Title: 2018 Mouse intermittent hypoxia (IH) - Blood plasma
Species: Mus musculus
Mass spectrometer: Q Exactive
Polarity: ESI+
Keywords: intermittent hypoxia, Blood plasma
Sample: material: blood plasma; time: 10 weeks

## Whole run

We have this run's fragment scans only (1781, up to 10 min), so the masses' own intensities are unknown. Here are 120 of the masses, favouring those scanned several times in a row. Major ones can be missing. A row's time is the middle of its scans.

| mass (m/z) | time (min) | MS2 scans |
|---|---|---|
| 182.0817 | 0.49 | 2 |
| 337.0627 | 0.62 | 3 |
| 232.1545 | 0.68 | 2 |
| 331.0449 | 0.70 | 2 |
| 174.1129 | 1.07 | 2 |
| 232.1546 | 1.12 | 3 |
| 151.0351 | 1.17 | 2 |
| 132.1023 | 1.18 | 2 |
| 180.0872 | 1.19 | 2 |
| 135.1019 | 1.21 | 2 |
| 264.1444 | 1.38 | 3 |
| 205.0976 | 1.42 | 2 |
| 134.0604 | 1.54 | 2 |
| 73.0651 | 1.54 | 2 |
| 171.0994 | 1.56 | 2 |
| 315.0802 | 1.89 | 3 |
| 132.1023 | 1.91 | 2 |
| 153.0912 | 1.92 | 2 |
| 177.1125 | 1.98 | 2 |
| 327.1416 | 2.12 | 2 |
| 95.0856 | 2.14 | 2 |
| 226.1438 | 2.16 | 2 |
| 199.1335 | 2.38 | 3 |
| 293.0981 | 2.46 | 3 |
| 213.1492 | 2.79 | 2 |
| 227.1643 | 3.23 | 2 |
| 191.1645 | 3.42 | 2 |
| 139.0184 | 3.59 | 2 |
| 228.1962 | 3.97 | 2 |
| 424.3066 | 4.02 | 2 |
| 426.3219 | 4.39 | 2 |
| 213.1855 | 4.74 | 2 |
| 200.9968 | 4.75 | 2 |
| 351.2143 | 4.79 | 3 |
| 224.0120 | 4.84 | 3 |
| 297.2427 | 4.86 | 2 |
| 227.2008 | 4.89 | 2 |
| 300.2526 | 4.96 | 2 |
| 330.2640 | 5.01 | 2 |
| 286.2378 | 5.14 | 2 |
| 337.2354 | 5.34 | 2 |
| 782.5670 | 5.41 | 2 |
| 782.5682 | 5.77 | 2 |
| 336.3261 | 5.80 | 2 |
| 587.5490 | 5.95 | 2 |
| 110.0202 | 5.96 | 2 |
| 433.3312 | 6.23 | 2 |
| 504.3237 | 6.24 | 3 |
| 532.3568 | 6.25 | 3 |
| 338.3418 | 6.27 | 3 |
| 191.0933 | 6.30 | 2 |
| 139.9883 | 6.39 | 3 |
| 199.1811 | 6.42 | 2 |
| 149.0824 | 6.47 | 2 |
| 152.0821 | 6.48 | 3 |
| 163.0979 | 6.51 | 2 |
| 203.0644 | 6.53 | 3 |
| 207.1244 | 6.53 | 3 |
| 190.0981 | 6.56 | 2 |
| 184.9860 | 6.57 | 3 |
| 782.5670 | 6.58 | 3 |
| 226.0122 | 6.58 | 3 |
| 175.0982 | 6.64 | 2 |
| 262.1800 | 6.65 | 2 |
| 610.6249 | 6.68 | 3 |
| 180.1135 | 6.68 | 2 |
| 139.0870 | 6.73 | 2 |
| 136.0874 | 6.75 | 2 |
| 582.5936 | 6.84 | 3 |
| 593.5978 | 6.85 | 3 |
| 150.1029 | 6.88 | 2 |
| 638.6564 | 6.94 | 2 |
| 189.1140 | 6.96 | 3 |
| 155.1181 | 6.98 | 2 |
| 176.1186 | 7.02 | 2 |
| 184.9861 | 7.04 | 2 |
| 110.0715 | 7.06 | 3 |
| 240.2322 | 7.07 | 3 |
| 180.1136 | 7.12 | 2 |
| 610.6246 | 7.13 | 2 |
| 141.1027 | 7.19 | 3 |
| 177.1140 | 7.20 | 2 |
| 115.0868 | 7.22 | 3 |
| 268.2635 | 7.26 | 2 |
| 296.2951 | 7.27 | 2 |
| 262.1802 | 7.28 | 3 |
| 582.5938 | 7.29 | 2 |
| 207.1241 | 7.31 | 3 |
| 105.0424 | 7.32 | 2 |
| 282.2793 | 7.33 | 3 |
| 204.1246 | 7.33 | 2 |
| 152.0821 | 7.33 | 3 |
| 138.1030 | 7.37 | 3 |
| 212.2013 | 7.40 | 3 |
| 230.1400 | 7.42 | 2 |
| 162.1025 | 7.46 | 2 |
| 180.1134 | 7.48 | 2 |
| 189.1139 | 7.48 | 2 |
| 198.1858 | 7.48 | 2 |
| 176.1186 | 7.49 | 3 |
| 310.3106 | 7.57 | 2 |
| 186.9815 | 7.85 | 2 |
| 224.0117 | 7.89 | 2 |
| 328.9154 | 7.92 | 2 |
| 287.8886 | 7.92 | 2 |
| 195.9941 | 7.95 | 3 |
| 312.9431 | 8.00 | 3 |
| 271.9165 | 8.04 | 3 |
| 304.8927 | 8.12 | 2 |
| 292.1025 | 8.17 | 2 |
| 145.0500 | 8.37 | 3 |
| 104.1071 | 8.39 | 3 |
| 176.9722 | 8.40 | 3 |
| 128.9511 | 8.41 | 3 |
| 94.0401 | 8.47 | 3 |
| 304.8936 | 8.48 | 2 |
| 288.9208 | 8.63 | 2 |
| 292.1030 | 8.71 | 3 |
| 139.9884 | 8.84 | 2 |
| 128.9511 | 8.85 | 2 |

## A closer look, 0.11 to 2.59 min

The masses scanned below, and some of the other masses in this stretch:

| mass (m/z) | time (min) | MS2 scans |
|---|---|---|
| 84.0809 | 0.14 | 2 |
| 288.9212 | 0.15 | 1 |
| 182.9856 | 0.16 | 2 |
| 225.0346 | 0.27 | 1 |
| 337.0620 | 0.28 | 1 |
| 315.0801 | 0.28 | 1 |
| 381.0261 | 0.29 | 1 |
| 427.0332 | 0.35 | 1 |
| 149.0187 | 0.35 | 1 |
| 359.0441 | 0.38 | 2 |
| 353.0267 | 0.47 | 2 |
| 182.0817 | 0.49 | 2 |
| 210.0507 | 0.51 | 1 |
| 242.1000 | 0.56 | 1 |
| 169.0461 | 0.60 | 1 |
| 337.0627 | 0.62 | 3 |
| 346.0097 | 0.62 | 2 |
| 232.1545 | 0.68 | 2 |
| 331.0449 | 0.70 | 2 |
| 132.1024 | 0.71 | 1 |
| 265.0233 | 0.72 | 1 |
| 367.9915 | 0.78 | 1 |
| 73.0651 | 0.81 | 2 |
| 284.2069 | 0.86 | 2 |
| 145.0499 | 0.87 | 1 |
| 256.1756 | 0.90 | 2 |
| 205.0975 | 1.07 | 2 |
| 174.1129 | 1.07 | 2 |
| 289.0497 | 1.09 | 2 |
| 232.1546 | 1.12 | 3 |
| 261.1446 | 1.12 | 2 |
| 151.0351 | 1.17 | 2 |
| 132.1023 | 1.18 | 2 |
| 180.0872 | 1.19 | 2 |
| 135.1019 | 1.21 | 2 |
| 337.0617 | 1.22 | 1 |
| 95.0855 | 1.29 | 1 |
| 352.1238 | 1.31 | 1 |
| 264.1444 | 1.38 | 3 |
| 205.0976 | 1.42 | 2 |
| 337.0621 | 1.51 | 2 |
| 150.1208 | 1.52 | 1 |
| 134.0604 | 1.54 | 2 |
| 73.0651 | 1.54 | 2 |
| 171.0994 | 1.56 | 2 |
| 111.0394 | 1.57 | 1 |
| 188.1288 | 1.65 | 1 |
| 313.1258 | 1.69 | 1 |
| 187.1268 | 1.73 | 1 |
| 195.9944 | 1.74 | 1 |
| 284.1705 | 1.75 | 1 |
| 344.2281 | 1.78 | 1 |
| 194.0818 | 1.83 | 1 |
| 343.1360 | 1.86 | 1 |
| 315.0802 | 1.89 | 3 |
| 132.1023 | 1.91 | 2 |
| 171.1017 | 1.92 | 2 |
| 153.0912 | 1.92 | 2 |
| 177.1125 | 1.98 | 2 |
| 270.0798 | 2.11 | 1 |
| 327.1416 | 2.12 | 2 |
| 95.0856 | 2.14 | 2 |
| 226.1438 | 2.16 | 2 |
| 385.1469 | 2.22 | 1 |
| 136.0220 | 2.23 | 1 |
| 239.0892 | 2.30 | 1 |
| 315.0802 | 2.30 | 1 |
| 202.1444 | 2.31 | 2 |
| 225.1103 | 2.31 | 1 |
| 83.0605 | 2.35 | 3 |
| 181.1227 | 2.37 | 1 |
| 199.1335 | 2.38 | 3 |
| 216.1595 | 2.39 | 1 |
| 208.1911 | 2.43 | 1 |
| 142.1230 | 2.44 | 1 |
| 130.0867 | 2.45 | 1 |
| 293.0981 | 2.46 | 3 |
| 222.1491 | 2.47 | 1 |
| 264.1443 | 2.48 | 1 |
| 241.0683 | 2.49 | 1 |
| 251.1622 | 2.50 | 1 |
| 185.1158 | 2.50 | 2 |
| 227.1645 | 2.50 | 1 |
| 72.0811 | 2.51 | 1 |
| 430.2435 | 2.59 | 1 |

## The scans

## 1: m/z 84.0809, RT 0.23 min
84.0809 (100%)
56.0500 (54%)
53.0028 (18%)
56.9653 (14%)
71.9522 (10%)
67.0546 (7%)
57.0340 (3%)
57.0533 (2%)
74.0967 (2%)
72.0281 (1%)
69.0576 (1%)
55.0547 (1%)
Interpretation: Composition C5H10N+; not identified further. A better scan would help confirm this.
Structure candidates for C5H11NO [M+H-H2O]+, most likely first:
N-Butylformamide, CCCCNC=O 0.08
Pentanamide, CCCCC(N)=O 0.04
N-Isobutylformamide, CC(C)CNC=O 0.03
Diethylformamide, CCN(C=O)CC 0.03
none of these 0.82
Fragment ions:
56.0500: C3H6N+
67.0546: C5H7+
84.0809: C5H10N+ precursor

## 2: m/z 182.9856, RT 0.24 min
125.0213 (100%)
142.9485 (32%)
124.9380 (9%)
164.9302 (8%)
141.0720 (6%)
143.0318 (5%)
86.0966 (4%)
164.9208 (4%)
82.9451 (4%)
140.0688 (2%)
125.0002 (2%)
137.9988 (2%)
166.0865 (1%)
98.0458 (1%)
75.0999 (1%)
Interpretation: Reads as inorganic or metal-containing ion. A better scan would help confirm this.

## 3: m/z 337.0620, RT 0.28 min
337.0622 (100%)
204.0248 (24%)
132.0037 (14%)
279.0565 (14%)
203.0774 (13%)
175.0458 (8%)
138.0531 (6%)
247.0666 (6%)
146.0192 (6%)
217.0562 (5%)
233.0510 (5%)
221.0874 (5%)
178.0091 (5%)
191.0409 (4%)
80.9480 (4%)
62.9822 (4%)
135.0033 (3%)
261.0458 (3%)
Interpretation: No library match. Tentative formulas, best first: C16H14N2NaO3S+, score 0.09.

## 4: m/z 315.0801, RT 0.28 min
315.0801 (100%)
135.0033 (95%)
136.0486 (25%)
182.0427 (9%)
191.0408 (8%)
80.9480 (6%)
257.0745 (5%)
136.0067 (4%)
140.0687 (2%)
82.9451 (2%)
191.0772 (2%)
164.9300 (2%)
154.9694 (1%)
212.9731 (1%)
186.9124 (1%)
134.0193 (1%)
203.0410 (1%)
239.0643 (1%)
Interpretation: Likely EDTA, O=C(O)CN(CCN(CC(=O)O)CC(=O)O)CC(=O)O (C10H16N2O8, [M+Na]+). Class: Carboxylic acids and derivatives.
Structure candidates for C10H16N2O8 [M+Na]+, most likely first:
EDTA, O=C(O)CN(CCN(CC(=O)O)CC(=O)O)CC(=O)O 0.84
O=CC(O)N(CCN(CC(=O)O)CC(=O)O)CC(=O)O 0.05
none of these 0.11
Fragment ions:
135.0033: C2H3N2O5+
182.0427: C6H9NNaO4+
257.0745: C8H14N2NaO6+
315.0801: C10H16N2NaO8+ precursor

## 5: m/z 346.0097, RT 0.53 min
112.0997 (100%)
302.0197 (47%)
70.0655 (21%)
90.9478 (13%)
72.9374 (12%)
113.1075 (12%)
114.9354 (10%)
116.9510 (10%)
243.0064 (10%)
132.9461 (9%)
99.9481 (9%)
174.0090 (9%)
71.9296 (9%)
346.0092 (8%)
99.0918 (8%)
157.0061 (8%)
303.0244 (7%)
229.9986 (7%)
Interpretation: Reads as iron adduct ion (FeC10H14N2O8+).

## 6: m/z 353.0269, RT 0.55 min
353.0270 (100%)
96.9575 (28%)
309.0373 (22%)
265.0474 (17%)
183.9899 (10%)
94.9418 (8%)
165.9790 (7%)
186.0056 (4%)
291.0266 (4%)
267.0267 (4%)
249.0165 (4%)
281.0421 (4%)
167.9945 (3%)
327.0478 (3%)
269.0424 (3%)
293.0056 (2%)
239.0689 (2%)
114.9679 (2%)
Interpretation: Reads as calcium adduct ion (CaC10H14N2O8Na+).

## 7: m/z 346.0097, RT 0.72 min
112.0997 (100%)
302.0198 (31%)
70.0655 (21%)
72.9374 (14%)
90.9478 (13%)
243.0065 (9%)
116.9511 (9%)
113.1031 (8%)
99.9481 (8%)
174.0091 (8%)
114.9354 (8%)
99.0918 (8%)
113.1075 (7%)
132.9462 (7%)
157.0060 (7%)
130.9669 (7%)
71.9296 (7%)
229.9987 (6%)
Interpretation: Reads as iron adduct ion (FeC10H14N2O8+).

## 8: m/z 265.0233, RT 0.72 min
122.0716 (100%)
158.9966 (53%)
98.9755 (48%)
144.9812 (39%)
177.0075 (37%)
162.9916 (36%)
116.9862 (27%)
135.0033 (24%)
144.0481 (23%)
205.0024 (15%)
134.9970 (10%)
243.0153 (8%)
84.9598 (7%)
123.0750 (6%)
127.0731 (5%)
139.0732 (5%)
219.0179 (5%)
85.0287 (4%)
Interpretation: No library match. Tentative formulas, best first: C6H9N4O6S+, score 0.11. Mass differences fit C2H4O2 to 205.0024.

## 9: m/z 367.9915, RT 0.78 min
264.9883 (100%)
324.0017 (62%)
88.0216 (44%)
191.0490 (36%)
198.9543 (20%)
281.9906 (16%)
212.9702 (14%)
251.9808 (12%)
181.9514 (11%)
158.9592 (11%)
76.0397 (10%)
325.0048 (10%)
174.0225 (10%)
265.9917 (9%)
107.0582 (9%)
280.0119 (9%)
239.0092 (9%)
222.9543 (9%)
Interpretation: Reads as iron adduct ion (FeC9H14NO11+). A better scan would help confirm this.

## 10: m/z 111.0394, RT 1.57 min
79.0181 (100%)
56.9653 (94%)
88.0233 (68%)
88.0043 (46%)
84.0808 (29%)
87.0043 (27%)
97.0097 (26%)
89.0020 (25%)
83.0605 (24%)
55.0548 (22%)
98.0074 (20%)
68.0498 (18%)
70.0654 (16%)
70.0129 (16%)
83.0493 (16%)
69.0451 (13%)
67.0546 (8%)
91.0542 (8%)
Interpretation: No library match. Formula: undetermined.

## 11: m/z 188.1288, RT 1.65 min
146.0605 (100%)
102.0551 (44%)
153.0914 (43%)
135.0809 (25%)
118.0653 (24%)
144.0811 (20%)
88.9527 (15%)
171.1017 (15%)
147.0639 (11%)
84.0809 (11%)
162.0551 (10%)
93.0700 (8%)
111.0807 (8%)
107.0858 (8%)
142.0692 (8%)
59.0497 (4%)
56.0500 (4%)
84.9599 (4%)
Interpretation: Tentative composition C9H18NO3+.
Fragment ions:
59.0497: C3H7O+
84.0809: C5H10N+
93.0700: C7H9+
102.0551: C4H8NO2+
107.0858: C8H11+
111.0807: C7H11O+
118.0653: C8H8N+
135.0809: C9H11O+
153.0914: C9H13O2+
171.1017: C9H15O3+

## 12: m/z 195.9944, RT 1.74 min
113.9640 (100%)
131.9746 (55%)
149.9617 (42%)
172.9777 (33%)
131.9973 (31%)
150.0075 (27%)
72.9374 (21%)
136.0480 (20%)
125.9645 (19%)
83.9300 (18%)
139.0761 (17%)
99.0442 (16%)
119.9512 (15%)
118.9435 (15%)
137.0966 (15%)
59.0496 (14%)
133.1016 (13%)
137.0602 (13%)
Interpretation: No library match. Formula: undetermined.

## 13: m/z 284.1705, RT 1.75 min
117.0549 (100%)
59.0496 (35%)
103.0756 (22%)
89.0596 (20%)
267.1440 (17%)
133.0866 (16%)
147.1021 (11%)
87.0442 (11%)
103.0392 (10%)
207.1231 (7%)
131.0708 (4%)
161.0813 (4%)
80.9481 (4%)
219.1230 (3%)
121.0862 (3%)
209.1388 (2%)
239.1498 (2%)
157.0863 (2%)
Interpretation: Tentatively COC(=O)COCCOCCOCCOCCO (C11H22O7, [M+NH4]+).
Structure candidates for C11H22O7 [M+NH4]+, most likely first:
COC(=O)COCCOCCOCCOCCO 0.65
none of these 0.35
Fragment ions:
59.0496: C3H7O+
87.0442: C4H7O2+
89.0596: C4H9O2+
103.0392: C4H7O3+
103.0756: C5H11O2+
117.0549: C5H9O3+
131.0708: C6H11O3+
133.0866: C6H13O3+
147.1021: C7H15O3+
207.1231: C9H19O5+
267.1440: C11H23O7+

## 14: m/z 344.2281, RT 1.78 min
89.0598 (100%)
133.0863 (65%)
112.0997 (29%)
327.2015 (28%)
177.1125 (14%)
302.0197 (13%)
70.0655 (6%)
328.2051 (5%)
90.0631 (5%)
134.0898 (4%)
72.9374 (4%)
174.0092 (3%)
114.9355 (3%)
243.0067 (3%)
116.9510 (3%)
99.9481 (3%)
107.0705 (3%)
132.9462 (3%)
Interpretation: Likely heptaethylene glycol, OCCOCCOCCOCCOCCOCCOCCO (C14H30O8, [M+NH4]+). Class: Organooxygen compounds.
Structure candidates for C14H30O8 [M+NH4]+, most likely first:
heptaethylene glycol, OCCOCCOCCOCCOCCOCCOCCO 0.89
none of these 0.11
Fragment ions:
89.0598: C4H9O2+ (piece *CCOCCO)
133.0863: C6H13O3+ (piece *CCOCCOCCO)
177.1125: C8H17O4+ (piece *CCOCCOCCOCCO)
327.2015: C14H31O8+

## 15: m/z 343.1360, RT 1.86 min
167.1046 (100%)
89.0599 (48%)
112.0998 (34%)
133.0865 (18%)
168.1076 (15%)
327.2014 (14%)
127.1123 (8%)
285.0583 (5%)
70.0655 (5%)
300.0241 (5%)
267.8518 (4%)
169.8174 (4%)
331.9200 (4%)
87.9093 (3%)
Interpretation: C14H24NaO8+; most likely C14H24O8 as [M+Na]+. No structure assigned.
Fragment ions:
89.0599: C4H9O2+
127.1123: C8H15O+
133.0865: C6H13O3+
167.1046: C8H16NaO2+
285.0583: C10H14NaO8+

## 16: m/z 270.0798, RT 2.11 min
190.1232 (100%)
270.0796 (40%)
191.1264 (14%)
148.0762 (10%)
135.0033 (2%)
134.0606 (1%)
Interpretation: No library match. Tentative formulas, best first: C12H16NO4S+, score 0.69. If right, neutral C12H15NO4S, [M+H]+. Under C12H16NO4S+: assigned ions: 190.1232 C12H16NO+, 148.0762 C9H10NO+. Mass differences fit SO3 to 190.1232.

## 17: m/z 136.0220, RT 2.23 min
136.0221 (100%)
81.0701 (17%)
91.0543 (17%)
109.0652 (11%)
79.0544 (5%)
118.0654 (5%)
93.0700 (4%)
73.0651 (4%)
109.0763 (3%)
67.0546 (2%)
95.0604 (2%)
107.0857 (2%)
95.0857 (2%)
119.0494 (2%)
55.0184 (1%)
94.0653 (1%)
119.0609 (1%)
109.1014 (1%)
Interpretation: Tentative composition C7H6NS+. The call may need more than this one scan.

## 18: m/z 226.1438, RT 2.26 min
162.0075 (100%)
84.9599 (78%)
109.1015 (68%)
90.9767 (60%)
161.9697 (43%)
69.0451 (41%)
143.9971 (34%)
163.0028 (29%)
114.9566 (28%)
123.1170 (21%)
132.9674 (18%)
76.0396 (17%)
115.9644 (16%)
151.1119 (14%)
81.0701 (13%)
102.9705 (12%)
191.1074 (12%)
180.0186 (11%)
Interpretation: Composition C12H20NO3+; not identified further. This ion alone may not settle the call. Some main peaks are unassigned, so the spectrum may be mixed.

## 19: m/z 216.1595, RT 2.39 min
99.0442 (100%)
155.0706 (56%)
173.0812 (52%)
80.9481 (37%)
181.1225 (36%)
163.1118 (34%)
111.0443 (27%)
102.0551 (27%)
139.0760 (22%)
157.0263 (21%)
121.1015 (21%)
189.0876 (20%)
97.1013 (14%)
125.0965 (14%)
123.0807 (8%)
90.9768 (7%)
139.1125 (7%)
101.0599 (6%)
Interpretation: Tentative composition C11H22NO3+.
Fragment ions:
97.1013: C7H13+
99.0442: C5H7O2+
101.0599: C5H9O2+
102.0551: C4H8NO2+
111.0443: C6H7O2+
121.1015: C9H13+
123.0807: C8H11O+
125.0965: C8H13O+
139.0760: C8H11O2+
139.1125: C9H15O+
163.1118: C11H15O+
181.1225: C11H17O2+

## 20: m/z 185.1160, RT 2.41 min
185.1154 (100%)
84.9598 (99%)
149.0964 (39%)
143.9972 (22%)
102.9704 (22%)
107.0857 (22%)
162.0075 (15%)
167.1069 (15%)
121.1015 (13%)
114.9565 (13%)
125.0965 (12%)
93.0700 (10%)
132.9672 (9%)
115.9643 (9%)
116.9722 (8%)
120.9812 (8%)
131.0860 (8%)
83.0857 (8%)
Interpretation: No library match. Formula: undetermined. By mass alone: 125.0965 C8H13O+, 121.1015 C9H13+, 107.0857 C8H11+, 93.0700 C7H9+, 83.0857 C6H11+.

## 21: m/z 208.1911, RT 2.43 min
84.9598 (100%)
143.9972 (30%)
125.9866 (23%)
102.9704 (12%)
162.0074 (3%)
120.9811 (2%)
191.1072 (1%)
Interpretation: Tentative composition C10H26NO3+. The call may need more than this one scan. Some main peaks are unassigned, so the spectrum may be mixed.

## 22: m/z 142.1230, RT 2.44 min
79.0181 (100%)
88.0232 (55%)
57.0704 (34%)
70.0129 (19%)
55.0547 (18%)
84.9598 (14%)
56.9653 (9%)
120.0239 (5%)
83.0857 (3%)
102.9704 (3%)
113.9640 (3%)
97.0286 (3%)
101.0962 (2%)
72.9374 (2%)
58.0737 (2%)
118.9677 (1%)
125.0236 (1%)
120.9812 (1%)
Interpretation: Composition C8H16NO+; not identified further. This ion alone may not settle the call. Some main peaks are unassigned, so the spectrum may be mixed.

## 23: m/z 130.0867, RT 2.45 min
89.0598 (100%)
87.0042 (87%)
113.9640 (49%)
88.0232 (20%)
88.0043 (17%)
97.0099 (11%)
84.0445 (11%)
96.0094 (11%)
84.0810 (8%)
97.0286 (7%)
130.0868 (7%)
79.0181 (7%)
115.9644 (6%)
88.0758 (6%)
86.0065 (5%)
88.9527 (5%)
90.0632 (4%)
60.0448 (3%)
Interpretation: Tentative composition C6H12NO2+. Some main peaks are unassigned, so the spectrum may be mixed.

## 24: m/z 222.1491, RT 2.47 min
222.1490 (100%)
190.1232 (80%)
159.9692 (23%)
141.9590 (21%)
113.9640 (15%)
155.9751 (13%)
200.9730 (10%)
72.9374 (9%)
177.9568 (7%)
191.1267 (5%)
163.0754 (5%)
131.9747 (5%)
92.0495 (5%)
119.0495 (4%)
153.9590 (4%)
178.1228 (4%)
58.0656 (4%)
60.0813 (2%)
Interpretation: Tentative composition C13H20NO2+. This ion alone may not settle the call.

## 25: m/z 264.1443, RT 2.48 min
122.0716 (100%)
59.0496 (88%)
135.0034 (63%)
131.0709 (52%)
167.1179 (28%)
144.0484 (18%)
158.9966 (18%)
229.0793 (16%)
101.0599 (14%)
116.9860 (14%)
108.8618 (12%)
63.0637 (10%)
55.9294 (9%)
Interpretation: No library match. Formula: undetermined. By mass alone: 167.1179 C9H15N2O+, 131.0709 C6H11O3+, 122.0716 C6H8N3+, 101.0599 C5H9O2+, 59.0496 C3H7O+.

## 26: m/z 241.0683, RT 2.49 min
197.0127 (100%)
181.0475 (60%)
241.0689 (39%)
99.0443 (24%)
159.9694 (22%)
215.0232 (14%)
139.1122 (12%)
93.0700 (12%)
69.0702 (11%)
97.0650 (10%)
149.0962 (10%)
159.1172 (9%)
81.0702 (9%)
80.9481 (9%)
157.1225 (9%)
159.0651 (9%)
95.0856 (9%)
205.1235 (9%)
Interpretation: Tentative composition C9H14NaO6+. A better scan would help confirm this.

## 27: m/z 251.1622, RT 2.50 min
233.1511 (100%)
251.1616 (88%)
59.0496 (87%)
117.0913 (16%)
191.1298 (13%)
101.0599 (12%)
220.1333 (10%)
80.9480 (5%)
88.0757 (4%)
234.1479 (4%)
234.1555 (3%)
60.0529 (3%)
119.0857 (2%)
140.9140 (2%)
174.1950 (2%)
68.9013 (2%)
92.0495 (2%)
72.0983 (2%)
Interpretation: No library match. Formula: undetermined. Mass differences fit H2O to 233.1511. By mass alone: 117.0913 C6H13O2+, 101.0599 C5H9O2+, 59.0496 C3H7O+.

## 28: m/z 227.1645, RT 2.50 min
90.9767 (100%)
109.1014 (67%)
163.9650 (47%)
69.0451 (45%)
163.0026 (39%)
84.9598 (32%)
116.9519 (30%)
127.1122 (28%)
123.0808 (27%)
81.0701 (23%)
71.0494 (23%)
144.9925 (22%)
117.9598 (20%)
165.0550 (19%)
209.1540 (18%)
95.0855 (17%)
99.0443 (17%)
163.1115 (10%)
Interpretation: C13H23O3+; most likely C13H22O3 as [M+H]+. No structure assigned. Some main peaks are unassigned, so the spectrum may be mixed.

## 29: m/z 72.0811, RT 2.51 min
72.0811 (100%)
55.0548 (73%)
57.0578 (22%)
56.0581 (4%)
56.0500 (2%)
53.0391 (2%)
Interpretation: Composition C4H10N+; not identified further.
Fragment ions:
55.0548: C4H7+
72.0811: C4H10N+ precursor

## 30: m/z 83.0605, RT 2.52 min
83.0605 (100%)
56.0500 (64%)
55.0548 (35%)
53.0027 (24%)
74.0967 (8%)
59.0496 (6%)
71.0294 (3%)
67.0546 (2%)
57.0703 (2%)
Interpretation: C4H7N2+; most likely C4H6N2 as [M+H]+. No structure assigned.

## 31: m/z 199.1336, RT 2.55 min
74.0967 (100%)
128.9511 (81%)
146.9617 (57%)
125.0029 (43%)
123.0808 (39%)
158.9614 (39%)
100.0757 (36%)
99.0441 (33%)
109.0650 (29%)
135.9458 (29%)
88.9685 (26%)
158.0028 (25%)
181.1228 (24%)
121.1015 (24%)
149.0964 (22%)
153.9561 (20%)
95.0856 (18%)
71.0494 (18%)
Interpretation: Tentative composition C11H19O3+. This ion alone may not settle the call. Some main peaks are unassigned, so the spectrum may be mixed.

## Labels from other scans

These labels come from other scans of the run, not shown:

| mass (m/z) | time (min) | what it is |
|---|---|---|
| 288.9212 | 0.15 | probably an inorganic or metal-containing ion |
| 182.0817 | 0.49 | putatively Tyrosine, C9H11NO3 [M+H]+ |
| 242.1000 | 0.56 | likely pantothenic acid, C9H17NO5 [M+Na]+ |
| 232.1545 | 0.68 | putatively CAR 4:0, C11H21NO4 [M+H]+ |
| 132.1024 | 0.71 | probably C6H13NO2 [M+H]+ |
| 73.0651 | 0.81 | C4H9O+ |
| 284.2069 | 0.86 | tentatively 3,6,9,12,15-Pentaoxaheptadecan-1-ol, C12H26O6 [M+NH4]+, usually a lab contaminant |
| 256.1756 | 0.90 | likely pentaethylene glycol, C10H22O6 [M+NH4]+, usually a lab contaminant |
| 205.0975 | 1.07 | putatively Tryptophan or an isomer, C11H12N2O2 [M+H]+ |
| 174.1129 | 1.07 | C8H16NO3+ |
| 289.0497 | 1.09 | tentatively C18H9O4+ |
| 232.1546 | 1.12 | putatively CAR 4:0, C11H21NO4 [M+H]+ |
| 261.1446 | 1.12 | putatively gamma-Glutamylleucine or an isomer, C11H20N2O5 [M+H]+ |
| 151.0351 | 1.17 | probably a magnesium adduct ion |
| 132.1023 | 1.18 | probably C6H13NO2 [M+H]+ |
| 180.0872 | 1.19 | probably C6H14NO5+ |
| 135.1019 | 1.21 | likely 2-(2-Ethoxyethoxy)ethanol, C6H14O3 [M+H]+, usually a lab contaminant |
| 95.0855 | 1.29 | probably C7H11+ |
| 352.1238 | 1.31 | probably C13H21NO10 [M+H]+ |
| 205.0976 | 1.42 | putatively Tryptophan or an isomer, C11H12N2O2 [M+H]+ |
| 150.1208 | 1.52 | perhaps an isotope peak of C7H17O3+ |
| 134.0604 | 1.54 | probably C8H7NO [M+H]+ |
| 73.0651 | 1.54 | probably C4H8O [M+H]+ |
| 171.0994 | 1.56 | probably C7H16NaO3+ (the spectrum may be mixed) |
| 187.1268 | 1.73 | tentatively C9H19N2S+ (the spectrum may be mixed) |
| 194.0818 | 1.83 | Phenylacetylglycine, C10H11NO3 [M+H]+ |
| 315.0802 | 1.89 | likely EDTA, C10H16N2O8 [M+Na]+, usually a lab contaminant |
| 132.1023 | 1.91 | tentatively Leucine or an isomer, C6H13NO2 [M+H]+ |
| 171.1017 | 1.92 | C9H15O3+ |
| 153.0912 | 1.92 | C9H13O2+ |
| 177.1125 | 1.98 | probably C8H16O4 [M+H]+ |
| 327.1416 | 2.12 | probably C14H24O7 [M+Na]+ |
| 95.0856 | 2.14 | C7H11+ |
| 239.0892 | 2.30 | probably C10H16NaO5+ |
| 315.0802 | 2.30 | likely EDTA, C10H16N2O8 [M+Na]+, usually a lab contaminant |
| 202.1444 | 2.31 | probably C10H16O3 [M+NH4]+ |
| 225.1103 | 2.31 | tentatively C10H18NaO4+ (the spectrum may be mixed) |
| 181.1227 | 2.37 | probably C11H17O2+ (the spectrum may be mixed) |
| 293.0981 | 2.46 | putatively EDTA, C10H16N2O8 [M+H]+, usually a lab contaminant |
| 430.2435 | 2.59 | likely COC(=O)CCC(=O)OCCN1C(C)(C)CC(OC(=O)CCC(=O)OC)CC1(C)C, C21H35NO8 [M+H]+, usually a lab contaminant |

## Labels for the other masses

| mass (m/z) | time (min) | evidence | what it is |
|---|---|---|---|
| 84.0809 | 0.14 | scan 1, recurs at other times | probably C5H10N+ (perhaps background, or a peak's tail) |
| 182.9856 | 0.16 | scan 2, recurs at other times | probably an inorganic or metal-containing ion (perhaps background, or a peak's tail) |
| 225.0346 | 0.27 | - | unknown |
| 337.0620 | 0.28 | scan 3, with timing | probably [M+2Na-H]+ of the molecule that gives 315.0801 (likely EDTA), usually a lab contaminant |
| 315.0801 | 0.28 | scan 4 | likely EDTA, C10H16N2O8 [M+Na]+, usually a lab contaminant |
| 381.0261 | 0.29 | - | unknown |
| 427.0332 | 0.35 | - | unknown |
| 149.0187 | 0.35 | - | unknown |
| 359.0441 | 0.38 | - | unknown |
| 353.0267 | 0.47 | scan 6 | probably a calcium adduct ion |
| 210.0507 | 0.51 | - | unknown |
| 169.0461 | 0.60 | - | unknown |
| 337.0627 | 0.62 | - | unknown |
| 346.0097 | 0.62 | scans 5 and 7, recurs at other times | probably an iron adduct ion (perhaps background, or a peak's tail) |
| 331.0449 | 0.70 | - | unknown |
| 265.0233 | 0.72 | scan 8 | unknown |
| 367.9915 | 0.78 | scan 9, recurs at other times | probably an iron adduct ion (perhaps background, or a peak's tail) |
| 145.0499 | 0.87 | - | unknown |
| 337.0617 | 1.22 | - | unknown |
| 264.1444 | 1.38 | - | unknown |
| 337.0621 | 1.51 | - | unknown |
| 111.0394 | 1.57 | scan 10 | unknown |
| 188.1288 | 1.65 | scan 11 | tentatively C9H18NO3+ |
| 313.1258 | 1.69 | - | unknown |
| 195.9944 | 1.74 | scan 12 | unknown |
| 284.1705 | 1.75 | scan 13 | tentatively COC(=O)COCCOCCOCCOCCO, C11H22O7 [M+NH4]+, usually a lab contaminant |
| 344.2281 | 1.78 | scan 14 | likely heptaethylene glycol, C14H30O8 [M+NH4]+, usually a lab contaminant |
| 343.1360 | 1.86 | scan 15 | probably C14H24O8 [M+Na]+ |
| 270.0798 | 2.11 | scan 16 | unknown |
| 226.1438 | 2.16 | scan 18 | probably C12H20NO3+ (the spectrum may be mixed) |
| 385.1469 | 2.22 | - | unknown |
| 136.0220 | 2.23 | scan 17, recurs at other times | tentatively C7H6NS+ (perhaps background, or a peak's tail) |
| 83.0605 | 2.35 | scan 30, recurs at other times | probably C4H6N2 [M+H]+ (perhaps background, or a peak's tail) |
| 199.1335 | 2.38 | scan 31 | tentatively C11H19O3+ (the spectrum may be mixed) |
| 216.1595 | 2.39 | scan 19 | tentatively C11H22NO3+ |
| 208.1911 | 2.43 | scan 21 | tentatively C10H26NO3+ (the spectrum may be mixed) |
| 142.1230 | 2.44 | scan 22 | probably C8H16NO+ (the spectrum may be mixed) |
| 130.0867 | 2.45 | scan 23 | tentatively C6H12NO2+ (the spectrum may be mixed) |
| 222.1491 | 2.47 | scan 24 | tentatively C13H20NO2+ |
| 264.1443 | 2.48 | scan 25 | unknown |
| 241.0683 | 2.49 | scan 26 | tentatively C9H14NaO6+ |
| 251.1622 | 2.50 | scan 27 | unknown |
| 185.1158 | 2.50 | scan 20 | unknown |
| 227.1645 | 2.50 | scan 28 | probably C13H22O3 [M+H]+ (the spectrum may be mixed) |
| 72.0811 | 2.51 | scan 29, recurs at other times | C4H10N+ (perhaps background, or a peak's tail) |

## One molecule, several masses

- At 0.28 min, 2 masses probably come from one molecule, likely EDTA (C10H16N2O8), usually a lab contaminant: 315.0801 [M+Na]+ and 337.0620 [M+2Na-H]+.